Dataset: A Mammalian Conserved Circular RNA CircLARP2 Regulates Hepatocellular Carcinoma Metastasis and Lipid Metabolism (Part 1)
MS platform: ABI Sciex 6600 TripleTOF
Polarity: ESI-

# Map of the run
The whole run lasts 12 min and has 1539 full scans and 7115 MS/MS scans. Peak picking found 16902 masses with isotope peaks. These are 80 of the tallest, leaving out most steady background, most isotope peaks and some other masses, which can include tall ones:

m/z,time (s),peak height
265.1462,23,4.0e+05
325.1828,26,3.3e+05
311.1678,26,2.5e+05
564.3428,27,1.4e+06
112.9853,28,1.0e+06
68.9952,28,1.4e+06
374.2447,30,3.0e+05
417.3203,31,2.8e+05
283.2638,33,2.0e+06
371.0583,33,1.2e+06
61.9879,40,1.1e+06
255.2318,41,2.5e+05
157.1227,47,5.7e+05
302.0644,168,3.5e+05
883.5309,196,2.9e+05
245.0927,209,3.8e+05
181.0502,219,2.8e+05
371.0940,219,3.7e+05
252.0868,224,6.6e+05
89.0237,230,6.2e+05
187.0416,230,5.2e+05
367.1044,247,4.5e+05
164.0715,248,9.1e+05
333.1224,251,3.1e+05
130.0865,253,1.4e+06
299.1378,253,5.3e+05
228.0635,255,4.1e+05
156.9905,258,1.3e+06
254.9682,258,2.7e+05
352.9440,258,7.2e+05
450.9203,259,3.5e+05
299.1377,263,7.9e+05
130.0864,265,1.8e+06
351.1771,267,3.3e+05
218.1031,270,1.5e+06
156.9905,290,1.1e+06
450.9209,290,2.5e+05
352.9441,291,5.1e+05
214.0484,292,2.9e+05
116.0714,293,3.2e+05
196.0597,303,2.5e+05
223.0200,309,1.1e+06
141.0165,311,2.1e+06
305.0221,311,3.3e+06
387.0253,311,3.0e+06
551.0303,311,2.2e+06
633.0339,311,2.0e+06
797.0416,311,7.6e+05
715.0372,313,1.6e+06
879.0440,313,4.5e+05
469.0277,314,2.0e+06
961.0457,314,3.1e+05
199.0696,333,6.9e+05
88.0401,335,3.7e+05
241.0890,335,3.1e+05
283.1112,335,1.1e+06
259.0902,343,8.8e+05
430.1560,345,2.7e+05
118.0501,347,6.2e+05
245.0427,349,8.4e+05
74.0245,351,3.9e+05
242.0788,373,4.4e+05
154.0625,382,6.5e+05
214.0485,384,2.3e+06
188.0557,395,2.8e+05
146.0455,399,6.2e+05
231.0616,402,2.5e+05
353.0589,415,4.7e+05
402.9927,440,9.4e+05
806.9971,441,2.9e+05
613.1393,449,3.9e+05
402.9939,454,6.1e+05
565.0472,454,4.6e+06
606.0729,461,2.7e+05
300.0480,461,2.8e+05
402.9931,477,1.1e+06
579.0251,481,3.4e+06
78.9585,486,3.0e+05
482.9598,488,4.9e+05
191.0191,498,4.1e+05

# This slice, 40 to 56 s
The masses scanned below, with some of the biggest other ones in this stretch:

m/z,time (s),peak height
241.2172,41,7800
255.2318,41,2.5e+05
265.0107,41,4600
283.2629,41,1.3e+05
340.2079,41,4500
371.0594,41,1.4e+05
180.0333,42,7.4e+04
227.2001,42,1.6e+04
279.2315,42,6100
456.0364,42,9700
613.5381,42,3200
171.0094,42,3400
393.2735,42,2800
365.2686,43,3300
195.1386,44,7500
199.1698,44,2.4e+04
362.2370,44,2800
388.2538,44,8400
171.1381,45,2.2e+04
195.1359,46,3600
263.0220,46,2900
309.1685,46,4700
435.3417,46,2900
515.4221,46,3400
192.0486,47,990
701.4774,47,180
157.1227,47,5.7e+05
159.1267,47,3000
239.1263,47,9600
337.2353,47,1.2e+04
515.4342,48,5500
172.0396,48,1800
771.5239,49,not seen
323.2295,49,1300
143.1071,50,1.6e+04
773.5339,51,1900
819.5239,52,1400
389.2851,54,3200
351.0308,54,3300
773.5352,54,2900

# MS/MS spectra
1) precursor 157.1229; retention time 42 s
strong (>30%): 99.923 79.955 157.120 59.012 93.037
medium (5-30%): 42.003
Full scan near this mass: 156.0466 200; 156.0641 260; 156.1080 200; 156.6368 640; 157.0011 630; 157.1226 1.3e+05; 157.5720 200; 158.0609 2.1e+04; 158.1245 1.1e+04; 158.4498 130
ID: C9H17O2-; most likely C9H18O2 as [M-H]-. No structure assigned. Much of the strong signal is not assigned to this ion.

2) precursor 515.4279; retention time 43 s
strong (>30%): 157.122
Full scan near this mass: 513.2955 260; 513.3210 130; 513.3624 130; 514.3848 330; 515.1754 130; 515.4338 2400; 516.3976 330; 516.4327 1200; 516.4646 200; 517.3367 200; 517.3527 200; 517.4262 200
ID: Tentative composition C30H59O6-. This scan alone may not settle the call.

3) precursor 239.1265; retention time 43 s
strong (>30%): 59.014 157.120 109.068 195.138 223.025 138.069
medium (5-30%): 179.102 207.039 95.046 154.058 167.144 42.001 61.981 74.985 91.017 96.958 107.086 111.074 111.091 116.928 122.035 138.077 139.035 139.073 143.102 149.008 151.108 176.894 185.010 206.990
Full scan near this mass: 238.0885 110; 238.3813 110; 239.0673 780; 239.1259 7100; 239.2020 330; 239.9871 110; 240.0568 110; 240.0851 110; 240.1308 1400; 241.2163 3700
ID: Appears at about the same time as scan 1, and the two masses fit one molecule, C9H18O2, as [M-H]- there and [M-H+CH3COONa]- here. Without that clue: Composition C13H19O4-; not identified further. This scan alone may not settle the call. Much of the strong signal is not assigned to this ion.

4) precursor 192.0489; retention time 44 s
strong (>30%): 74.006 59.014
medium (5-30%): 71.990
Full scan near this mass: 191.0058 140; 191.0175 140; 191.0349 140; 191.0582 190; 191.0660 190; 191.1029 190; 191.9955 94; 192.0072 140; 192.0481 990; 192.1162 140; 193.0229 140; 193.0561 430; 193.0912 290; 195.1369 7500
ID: C10H10NOS-; most likely C10H11NOS as [M-H]-. No structure assigned. Class: Benzene and substituted derivatives. This scan alone may not settle the call.
Candidates for C10H11NOS [M-H]-, with the chance of each: N-ethanethioyl-2-phenylacetamide, CC(=S)NC(=O)Cc1ccccc1 0.18 | O=C(Cc1ccccc1)NC=CS (in silico) 0.09 | something else 0.73
Peak formulas, by exact mass: m/z 74.006 C2H4NS-

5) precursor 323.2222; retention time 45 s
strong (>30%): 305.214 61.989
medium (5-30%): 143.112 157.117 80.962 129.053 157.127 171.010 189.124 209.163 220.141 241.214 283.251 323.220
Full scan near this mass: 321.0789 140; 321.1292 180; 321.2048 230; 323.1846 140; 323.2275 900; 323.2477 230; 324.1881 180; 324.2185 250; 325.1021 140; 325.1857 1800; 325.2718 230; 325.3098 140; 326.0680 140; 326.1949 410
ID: Tentative composition C19H31O4-. Much of the strong signal is not assigned to this ion.

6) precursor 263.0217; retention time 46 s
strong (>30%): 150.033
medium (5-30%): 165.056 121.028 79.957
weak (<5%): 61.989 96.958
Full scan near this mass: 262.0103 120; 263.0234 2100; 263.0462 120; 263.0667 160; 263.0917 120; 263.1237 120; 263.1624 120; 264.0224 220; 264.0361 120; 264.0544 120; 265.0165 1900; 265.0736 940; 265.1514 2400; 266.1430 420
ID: Composition C9H11O7S-; not identified further.
Peak formulas, by exact mass: m/z 165.056 C9H9O3- loss of H2O4S

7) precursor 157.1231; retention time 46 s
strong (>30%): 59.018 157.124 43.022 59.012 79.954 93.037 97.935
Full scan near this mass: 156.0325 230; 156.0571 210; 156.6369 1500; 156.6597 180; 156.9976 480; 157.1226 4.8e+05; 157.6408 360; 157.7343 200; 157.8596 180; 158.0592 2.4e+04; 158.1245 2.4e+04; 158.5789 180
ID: C9H17O2-; most likely C9H18O2 as [M-H]-. No structure assigned. Much of the strong signal is not assigned to this ion.

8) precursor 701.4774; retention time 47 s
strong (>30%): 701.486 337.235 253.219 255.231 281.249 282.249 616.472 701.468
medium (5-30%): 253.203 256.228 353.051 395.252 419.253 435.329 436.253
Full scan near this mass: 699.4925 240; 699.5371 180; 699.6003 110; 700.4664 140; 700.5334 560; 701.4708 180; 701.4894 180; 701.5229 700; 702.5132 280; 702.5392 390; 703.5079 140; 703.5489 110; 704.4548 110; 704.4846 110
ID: Tentative composition C38H70O9P-. The spectrum may be mixed.

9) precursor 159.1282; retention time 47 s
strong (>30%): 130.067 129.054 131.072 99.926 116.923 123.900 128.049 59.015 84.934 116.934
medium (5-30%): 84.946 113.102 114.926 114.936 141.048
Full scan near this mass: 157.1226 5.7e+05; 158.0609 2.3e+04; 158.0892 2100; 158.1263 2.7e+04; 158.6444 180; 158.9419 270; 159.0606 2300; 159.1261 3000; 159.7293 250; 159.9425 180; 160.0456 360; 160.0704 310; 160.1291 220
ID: Unknown. The spectrum may be mixed.

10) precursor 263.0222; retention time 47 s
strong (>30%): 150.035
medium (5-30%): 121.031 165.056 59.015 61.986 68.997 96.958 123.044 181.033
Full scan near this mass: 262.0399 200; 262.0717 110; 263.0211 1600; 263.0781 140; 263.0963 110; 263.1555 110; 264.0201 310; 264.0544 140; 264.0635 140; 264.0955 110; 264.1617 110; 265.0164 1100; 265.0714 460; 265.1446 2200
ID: C9H11O7S-; most likely C9H12O7S as [M-H]-. No structure assigned.

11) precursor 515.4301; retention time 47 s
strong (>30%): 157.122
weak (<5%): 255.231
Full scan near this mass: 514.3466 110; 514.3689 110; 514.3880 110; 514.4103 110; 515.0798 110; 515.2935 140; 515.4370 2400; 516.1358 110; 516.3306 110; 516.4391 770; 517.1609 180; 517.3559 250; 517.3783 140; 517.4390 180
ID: Tentative composition C30H59O6-. This scan alone may not settle the call.

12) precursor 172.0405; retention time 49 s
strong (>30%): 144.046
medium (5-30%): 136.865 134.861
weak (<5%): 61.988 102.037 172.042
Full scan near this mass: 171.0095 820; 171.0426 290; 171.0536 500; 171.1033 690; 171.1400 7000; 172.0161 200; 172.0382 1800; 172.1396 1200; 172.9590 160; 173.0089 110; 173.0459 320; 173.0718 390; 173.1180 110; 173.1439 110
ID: C10H6NO2-; most likely C10H7NO2 as [M-H]-. No structure assigned.
Candidates for C10H7NO2 [M-H]-, with the chance of each: 2-quinolinecarboxylic acid, O=C(O)c1ccc2ccccc2n1 0.22 | N-Phenylmaleimide, O=C1C=CC(=O)N1c1ccccc1 0.06 | something else 0.72
Peak formulas, by exact mass: m/z 144.046 C9H6NO- loss of CO | m/z 172.042 C10H6NO2- (precursor)

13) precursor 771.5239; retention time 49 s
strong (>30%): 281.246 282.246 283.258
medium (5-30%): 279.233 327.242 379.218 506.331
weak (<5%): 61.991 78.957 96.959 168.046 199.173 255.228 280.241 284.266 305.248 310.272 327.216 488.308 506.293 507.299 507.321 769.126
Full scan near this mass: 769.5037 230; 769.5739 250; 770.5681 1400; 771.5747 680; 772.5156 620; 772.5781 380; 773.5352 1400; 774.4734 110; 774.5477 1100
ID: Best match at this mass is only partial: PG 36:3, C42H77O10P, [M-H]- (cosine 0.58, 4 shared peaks).

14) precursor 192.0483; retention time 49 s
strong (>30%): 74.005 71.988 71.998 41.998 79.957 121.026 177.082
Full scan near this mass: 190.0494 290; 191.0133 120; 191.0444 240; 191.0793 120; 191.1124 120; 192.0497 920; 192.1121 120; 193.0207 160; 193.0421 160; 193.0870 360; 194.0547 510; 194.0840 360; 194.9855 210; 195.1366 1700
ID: Composition C10H10NOS-; not identified further. This scan alone may not settle the call. Much of the strong signal is not assigned to this ion.

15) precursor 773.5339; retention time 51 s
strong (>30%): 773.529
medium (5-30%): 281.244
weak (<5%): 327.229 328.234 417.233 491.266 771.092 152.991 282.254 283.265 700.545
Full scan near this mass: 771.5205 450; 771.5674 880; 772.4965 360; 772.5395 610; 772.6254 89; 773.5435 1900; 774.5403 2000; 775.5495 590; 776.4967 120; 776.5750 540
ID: Composition C42H78O10P-; not identified further.

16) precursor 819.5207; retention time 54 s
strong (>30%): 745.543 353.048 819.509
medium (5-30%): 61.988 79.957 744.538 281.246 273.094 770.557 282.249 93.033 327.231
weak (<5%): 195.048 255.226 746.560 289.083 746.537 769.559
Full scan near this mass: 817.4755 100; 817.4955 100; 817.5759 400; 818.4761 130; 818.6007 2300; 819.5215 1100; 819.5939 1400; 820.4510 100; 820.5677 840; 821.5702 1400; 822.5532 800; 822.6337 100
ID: Tentative composition C46H76O10P-. The spectrum may be mixed.

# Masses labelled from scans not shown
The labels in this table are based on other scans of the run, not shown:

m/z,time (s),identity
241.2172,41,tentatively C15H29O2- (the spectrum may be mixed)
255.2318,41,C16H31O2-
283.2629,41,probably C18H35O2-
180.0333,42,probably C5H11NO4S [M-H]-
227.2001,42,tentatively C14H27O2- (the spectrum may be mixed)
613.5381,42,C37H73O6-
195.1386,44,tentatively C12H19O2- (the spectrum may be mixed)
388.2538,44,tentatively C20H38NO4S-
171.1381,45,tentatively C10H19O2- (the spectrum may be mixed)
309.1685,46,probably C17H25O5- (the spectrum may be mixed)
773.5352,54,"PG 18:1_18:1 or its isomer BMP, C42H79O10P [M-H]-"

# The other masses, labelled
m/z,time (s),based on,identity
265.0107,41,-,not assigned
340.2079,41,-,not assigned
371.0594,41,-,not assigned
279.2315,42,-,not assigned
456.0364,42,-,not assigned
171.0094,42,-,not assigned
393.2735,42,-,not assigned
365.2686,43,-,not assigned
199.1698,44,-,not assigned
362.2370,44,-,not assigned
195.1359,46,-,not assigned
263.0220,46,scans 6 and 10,probably C9H12O7S [M-H]-
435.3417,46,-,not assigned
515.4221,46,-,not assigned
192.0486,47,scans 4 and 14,probably C10H11NOS [M-H]-
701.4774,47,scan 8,tentatively C38H70O9P- (the spectrum may be mixed)
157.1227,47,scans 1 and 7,probably C9H18O2 [M-H]- (the spectrum may be mixed)
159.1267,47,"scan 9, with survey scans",probably an isotope peak of 157.1227
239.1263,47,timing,probably [M-H+CH3COONa]- of the molecule that gives 157.1227 (C9H18O2)
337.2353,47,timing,probably [2M+Na-2H]- of the molecule that gives 157.1227 (C9H18O2)
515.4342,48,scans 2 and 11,tentatively C30H59O6-
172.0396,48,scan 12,probably C10H7NO2 [M-H]-
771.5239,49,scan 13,not assigned
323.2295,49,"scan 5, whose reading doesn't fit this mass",not assigned
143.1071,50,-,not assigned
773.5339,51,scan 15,probably C42H78O10P-
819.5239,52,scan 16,tentatively C46H76O10P- (the spectrum may be mixed)
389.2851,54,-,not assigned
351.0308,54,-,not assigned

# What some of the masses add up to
- At 47 s, 3 masses probably come from one molecule, C9H18O2: 157.1227 [M-H]-, 239.1263 [M-H+CH3COONa]- and 337.2353 [2M+Na-2H]-.